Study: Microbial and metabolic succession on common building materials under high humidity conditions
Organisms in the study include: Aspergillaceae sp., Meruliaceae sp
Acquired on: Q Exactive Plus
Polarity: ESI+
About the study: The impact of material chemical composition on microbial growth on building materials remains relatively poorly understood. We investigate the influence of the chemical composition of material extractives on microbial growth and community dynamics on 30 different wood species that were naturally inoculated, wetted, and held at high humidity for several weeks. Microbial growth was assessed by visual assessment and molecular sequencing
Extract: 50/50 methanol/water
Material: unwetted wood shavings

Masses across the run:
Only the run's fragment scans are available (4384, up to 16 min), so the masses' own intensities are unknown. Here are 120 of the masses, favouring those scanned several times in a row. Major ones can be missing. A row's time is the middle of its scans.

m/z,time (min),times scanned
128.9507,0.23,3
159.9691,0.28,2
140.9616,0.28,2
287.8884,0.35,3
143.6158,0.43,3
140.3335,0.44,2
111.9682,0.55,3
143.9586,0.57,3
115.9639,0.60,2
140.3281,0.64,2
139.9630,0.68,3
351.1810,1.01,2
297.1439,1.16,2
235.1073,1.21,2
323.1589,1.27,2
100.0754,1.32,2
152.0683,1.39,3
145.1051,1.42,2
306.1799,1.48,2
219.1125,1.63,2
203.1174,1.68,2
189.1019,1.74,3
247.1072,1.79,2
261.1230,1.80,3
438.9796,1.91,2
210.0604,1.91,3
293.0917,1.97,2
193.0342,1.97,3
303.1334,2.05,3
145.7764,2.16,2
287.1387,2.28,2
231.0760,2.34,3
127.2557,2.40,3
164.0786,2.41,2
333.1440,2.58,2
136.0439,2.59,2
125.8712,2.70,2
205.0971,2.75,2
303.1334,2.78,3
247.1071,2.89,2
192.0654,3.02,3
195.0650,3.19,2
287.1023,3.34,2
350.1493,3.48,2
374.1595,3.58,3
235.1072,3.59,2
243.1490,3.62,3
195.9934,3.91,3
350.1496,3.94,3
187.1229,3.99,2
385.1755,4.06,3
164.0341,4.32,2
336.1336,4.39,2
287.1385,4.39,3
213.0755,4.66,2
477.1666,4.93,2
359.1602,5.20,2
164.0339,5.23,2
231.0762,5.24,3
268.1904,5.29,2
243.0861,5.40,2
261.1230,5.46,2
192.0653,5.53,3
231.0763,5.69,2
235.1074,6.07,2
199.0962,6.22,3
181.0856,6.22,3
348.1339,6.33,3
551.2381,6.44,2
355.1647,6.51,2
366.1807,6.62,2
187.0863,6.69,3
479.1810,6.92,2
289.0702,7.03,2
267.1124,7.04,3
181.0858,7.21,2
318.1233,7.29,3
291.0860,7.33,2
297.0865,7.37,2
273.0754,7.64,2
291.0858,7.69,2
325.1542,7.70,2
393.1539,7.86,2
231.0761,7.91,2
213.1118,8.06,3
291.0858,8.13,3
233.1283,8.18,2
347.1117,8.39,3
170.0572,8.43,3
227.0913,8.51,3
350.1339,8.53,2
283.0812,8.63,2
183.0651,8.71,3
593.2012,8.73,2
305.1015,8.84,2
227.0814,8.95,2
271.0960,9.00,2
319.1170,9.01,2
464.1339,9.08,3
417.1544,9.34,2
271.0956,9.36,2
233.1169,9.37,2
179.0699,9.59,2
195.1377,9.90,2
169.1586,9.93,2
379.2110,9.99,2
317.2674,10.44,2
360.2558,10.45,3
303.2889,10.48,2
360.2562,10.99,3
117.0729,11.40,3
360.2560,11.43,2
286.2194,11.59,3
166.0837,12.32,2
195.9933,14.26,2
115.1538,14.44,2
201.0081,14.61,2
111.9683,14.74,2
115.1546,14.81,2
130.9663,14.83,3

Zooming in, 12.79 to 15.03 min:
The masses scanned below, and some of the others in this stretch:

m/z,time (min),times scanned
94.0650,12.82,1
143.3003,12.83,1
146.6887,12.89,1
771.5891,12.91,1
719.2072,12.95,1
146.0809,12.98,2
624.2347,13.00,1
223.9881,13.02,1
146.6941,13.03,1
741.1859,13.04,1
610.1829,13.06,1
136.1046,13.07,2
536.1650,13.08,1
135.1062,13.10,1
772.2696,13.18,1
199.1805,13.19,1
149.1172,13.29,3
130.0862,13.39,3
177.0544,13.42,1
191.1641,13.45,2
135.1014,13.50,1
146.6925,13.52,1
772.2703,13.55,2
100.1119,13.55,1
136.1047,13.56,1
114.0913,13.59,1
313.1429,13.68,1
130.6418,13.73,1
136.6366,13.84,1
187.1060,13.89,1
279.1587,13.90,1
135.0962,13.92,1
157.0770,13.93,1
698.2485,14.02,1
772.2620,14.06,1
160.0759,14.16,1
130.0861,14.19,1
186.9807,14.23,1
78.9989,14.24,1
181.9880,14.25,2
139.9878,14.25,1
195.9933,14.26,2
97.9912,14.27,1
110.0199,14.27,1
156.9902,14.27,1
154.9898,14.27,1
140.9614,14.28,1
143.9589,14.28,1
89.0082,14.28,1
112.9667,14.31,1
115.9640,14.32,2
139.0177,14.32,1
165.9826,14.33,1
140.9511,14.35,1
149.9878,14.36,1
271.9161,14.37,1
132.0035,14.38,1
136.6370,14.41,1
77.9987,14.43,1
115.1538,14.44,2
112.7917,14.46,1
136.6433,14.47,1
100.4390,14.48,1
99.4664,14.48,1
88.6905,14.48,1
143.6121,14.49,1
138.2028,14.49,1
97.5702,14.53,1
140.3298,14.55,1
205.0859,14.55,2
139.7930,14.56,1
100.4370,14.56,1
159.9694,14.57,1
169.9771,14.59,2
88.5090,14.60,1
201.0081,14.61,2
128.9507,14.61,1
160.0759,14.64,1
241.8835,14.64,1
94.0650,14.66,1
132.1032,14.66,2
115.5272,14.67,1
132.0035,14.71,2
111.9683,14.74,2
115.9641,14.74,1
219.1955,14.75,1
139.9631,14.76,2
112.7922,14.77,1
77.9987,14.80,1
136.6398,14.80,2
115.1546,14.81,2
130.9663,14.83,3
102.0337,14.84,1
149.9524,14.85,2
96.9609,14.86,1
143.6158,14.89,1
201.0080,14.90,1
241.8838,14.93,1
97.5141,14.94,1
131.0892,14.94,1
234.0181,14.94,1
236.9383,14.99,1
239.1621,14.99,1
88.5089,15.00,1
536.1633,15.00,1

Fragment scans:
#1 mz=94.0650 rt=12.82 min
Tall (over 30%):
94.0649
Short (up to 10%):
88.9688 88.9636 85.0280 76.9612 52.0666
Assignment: Best ion formula, uncertain: C6H8N+.

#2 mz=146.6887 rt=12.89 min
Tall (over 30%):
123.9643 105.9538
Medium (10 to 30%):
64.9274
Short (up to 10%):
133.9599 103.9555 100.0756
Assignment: Reads as inorganic or metal-containing ion. (p = 0.80)

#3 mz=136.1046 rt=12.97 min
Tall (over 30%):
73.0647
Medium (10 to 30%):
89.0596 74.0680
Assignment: Likely 2-(2-Ethoxyethoxy)ethanol, CCOCCOCCO (C6H14O3, [M+H]+). The selected precursor is its M+1 isotope peak. (p = 0.76)

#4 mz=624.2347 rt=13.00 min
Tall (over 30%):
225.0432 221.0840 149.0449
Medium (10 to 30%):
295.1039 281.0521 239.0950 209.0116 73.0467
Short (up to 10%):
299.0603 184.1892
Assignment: Reads as siloxane background ion. (p = 0.95)

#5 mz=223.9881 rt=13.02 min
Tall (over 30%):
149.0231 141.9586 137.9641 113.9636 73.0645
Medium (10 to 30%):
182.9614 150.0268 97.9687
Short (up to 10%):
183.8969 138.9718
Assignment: Reads as inorganic or metal-containing ion. (p = 0.80)

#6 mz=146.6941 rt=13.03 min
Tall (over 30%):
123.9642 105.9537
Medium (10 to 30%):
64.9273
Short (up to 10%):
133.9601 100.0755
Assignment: Reads as inorganic or metal-containing ion. (p = 0.80)

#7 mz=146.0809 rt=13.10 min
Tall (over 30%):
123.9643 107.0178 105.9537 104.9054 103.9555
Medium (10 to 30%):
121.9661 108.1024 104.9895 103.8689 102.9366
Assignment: Likely formula C6H11NO3 ([M+H]+, ion C6H12NO3+). Some main peaks are unassigned, so the spectrum may be mixed.

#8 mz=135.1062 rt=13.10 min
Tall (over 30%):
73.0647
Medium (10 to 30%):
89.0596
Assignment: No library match. Formula: undetermined.

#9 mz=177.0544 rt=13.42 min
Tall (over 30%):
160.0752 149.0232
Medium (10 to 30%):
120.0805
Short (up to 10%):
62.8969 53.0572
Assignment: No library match. Formula: undetermined. Losses from the precursor: C2H4 to 149.0232.

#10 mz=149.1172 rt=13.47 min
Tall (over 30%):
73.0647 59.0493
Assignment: Likely formula C7H16O3 ([M+H]+, ion C7H17O3+). (p = 0.97). Class: Organooxygen compounds.
Peak assignments: 73.0647 = C4H9O+ (C3H8O2 lost); 59.0493 = C3H7O+ (C4H10O2 lost)

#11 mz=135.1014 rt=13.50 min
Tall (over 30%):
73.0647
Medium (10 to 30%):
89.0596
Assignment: Composition C6H15O3+; not identified further. Another ion of the same compound would help confirm this. (p = 0.98).
Peak assignments: 89.0596 = C4H9O2+ (C2H6O lost); 73.0647 = C4H9O+ (C2H6O2 lost)

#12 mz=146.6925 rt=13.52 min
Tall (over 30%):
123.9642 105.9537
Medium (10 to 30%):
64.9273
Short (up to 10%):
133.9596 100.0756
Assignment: Reads as inorganic or metal-containing ion. (p = 0.80)

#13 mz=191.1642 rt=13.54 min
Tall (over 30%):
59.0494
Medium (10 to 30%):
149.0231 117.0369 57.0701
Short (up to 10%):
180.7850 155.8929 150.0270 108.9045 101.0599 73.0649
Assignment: Likely formula C10H22O3 ([M+H]+, ion C10H23O3+). (p = 0.96). Class: Organooxygen compounds.
Peak assignments: 101.0599 = C5H9O2+; 73.0649 = C4H9O+ (C6H14O2 lost); 59.0494 = C3H7O+ (C7H16O2 lost); 57.0701 = C4H9+ (C6H14O3 lost)
Chance of each structure for C10H22O3 [M+H]+: 0.17 1-(1-butoxypropan-2-yloxy)propan-2-ol, CCCCOCC(C)OCC(C)O; 0.03 3-(3-butoxypropoxy)propan-1-ol, CCCCOCCCOCCCO (in silico); 0.80 something else

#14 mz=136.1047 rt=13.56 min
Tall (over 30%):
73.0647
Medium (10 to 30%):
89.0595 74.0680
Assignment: Likely 2-(2-Ethoxyethoxy)ethanol, CCOCCOCCO (C6H14O3, [M+H]+). The selected precursor is its M+1 isotope peak. (p = 0.76)

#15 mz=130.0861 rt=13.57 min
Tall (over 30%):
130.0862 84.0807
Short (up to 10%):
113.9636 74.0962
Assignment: Likely formula C6H11NO2 ([M+H]+, ion C6H12NO2+). (p = 0.91).
Peak assignments: 130.0862 = precursor; 84.0807 = C5H10N+ (CH2O2 lost); 74.0962 = C4H12N+ (C2O2 lost)

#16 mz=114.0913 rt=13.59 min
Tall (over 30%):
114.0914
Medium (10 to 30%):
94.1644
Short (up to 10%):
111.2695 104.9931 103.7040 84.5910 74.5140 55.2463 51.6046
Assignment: Composition C6H12NO+; not identified further. A better scan would help confirm this.

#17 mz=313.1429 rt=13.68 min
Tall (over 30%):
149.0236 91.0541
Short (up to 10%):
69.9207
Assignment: [M+H]+ of C19H20O4; a weak lead is Benzyl butyl phthalate, CCCCOC(=O)c1ccccc1C(=O)OCc1ccccc1 or something close to it. (p = 0.60).
Peak assignments: 149.0236 = C8H5O3+ (C11H16O lost); 91.0541 = C7H7+

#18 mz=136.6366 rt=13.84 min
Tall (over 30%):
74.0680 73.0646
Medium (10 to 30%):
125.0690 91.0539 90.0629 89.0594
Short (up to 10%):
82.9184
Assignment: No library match. Formula: undetermined.

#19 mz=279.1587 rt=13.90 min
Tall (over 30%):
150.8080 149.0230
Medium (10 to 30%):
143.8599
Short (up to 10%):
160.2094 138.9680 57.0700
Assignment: Likely formula C16H22O4 ([M+H]+, ion C16H23O4+). (p = 0.80). Class: Benzene and substituted derivatives.
Peak assignments: 149.0230 = C8H5O3+ (C8H18O lost); 57.0700 = C4H9+

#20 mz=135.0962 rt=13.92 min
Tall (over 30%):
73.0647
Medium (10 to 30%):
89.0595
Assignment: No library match. Formula: undetermined.

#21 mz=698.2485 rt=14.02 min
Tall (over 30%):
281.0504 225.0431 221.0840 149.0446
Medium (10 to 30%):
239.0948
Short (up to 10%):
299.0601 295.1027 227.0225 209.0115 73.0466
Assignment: Reads as siloxane background ion. (p = 0.95)

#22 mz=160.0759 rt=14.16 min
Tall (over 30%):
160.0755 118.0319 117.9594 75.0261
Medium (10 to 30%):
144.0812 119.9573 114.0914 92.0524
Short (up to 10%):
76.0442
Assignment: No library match. Formula: undetermined. By mass alone: 144.0812 C10H10N+.

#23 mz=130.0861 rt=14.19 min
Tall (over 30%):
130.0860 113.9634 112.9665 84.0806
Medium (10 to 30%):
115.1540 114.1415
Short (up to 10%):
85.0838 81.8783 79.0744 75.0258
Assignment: Composition C6H12NO2+; not identified further. A better scan would help confirm this.

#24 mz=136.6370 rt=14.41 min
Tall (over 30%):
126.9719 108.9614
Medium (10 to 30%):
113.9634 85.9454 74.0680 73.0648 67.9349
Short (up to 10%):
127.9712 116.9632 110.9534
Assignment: Reads as inorganic or metal-containing ion. (p = 0.65)

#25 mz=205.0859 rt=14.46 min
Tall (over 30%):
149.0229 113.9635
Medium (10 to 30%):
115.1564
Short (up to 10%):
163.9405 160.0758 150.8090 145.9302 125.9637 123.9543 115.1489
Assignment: Composition C12H13O3+; not identified further. A better scan would help confirm this. Some main peaks are unassigned, so the spectrum may be mixed.

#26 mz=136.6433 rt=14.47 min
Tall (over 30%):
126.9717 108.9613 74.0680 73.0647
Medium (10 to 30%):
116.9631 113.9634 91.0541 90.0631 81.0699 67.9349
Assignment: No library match. Formula: undetermined.

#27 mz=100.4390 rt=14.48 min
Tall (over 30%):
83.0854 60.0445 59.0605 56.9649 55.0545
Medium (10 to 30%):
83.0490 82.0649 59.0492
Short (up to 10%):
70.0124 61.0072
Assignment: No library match. Formula: undetermined.

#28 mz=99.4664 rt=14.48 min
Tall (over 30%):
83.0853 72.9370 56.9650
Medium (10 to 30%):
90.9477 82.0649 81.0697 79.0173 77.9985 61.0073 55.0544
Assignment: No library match. Formula: undetermined.

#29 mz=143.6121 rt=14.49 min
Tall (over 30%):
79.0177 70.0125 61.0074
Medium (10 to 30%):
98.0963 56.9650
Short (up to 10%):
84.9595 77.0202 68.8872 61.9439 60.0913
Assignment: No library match. Formula: undetermined.

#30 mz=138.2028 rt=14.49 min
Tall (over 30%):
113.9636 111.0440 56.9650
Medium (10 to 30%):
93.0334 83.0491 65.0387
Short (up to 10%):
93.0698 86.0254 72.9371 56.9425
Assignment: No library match. Formula: undetermined.

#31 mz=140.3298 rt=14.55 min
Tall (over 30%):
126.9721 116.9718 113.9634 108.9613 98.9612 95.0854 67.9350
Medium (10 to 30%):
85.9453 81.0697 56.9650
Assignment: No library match. Formula: undetermined.

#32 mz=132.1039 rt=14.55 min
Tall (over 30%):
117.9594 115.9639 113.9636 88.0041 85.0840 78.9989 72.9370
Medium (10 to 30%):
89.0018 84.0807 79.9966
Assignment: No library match. Formula: undetermined.

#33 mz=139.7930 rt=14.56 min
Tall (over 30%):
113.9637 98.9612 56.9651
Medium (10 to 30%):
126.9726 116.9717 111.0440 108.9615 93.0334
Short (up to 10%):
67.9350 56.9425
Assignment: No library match. Formula: undetermined.

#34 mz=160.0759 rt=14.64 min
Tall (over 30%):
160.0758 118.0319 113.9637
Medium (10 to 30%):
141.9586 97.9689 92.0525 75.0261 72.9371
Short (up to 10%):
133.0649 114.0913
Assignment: Best ion formula, uncertain: C10H10NO+. The call may need more than this one scan. Some main peaks are unassigned, so the spectrum may be mixed.

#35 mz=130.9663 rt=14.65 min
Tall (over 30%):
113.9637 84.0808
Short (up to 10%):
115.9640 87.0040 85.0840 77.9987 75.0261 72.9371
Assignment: Reads as iron adduct ion (FeC2H5NO2+). (p = 0.96)

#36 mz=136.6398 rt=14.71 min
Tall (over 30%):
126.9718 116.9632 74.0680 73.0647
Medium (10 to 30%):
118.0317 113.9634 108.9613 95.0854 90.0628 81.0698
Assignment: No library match. Formula: undetermined.

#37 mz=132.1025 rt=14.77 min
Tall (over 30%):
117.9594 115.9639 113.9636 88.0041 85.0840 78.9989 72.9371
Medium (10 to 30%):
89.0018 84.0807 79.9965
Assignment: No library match. Formula: undetermined. By mass alone: 84.0807 C5H10N+. Possible markers: 84.0807 (lysine or pipecolate immonium).

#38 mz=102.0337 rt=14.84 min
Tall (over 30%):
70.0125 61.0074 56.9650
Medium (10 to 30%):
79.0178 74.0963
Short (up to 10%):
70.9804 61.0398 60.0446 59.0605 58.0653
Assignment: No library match. Formula: undetermined.

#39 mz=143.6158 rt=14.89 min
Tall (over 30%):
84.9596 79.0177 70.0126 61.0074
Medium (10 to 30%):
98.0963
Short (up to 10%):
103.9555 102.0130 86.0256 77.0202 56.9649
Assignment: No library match. Formula: undetermined.

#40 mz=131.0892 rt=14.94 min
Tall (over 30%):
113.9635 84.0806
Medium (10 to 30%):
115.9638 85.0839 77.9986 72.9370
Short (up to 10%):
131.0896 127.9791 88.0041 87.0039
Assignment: Composition C6H12NO2+; not identified further. The selected precursor is its M+1 isotope peak.

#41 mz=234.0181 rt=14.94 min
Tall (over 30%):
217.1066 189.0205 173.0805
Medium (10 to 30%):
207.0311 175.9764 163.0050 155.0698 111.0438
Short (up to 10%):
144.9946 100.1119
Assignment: Reads as iron adduct ion (FeC7H14O5+). (p = 0.84)

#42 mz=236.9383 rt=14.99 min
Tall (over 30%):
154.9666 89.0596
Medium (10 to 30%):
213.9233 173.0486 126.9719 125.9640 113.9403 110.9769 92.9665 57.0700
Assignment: Reads as inorganic or metal-containing ion. (p = 0.80)

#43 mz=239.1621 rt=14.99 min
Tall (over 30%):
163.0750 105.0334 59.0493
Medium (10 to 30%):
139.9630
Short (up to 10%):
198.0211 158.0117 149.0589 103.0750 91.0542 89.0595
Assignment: Best ion formula, uncertain: C12H24NaO3+. The call may need more than this one scan.

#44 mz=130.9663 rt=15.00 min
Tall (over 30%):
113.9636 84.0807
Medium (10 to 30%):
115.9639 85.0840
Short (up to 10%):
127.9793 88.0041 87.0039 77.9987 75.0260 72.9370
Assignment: Reads as iron adduct ion (FeC2H5NO2+). (p = 0.96)

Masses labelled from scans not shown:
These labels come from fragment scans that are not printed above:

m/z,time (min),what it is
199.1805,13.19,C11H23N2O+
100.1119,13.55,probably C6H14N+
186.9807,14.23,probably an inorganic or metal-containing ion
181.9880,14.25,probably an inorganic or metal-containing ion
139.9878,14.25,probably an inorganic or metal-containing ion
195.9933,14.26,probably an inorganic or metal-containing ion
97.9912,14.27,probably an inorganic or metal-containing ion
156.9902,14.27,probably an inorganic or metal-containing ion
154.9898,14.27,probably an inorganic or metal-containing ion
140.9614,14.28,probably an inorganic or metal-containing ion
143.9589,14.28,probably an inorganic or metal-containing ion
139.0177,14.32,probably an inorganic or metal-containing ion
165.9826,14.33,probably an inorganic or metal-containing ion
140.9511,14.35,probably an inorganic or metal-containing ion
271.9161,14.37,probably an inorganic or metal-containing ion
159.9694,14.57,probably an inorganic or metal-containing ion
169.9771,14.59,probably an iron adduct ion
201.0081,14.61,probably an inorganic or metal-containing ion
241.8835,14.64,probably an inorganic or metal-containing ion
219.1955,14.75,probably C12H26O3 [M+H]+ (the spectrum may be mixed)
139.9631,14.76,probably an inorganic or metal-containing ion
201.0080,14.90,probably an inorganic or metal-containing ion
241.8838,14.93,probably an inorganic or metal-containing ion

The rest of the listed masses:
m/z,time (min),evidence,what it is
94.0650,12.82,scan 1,tentatively C6H8N+
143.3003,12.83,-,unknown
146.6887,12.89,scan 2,probably an inorganic or metal-containing ion
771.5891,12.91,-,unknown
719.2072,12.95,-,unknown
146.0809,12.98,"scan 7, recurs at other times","probably C6H11NO3 [M+H]+ (the spectrum may be mixed) (perhaps background, or a peak's tail)"
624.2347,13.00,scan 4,probably a siloxane background ion
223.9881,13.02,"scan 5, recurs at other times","probably an inorganic or metal-containing ion (perhaps background, or a peak's tail)"
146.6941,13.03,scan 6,probably an inorganic or metal-containing ion
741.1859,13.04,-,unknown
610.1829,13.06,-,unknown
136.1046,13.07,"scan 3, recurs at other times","perhaps an isotope peak of C6H15O3+ (perhaps background, or a peak's tail)"
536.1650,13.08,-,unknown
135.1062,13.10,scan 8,unknown
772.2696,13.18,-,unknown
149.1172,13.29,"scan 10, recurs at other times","probably C7H16O3 [M+H]+ (perhaps background, or a peak's tail)"
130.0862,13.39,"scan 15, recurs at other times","probably C6H11NO2 [M+H]+ (perhaps background, or a peak's tail)"
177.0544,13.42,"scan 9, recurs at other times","unknown (perhaps background, or a peak's tail)"
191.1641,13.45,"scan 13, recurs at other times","probably C10H22O3 [M+H]+ (perhaps background, or a peak's tail)"
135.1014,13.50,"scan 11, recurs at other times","probably C6H15O3+ (perhaps background, or a peak's tail)"
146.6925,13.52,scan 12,probably an inorganic or metal-containing ion
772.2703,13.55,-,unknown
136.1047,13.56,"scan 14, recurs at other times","perhaps an isotope peak of C6H15O3+ (perhaps background, or a peak's tail)"
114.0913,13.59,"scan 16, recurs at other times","probably C6H12NO+ (perhaps background, or a peak's tail)"
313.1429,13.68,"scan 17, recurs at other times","tentatively Benzyl butyl phthalate or an isomer, C19H20O4 [M+H]+, usually a lab contaminant (perhaps background, or a peak's tail)"
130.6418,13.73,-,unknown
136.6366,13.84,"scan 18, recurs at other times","unknown (perhaps background, or a peak's tail)"
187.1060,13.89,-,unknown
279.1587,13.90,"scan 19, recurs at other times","probably C16H22O4 [M+H]+ (perhaps background, or a peak's tail)"
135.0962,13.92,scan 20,unknown
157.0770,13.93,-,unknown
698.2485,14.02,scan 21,probably a siloxane background ion
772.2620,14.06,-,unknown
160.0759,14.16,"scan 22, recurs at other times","unknown (perhaps background, or a peak's tail)"
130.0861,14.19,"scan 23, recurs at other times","probably C6H12NO2+ (perhaps background, or a peak's tail)"
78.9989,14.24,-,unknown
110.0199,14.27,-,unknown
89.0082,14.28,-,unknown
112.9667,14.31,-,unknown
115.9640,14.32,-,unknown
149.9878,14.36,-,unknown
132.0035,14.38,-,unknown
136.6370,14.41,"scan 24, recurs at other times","probably an inorganic or metal-containing ion (perhaps background, or a peak's tail)"
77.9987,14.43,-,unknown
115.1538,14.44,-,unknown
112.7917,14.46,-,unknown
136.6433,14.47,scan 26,unknown
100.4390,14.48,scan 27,unknown
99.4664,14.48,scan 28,unknown
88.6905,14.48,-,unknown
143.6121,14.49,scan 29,unknown
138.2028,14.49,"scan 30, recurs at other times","unknown (perhaps background, or a peak's tail)"
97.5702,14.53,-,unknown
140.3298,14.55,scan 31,unknown
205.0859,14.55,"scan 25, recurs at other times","probably C12H13O3+ (the spectrum may be mixed) (perhaps background, or a peak's tail)"
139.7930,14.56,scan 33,unknown
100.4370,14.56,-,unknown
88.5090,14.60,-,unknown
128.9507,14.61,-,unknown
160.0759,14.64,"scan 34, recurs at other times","tentatively C10H10NO+ (the spectrum may be mixed) (perhaps background, or a peak's tail)"
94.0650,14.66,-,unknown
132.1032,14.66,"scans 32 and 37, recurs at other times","unknown (perhaps background, or a peak's tail)"
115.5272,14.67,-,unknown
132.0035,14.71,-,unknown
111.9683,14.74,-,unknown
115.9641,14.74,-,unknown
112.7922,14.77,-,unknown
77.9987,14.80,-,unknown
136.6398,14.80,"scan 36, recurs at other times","unknown (perhaps background, or a peak's tail)"
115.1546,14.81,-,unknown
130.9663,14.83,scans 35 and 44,probably an iron adduct ion
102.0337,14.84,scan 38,unknown
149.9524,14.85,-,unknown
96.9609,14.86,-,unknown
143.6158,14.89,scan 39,unknown
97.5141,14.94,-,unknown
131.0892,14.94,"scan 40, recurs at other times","perhaps an isotope peak of C6H12NO2+ (perhaps background, or a peak's tail)"
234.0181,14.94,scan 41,probably an iron adduct ion
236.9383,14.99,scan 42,probably an inorganic or metal-containing ion
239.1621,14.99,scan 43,tentatively C12H24NaO3+
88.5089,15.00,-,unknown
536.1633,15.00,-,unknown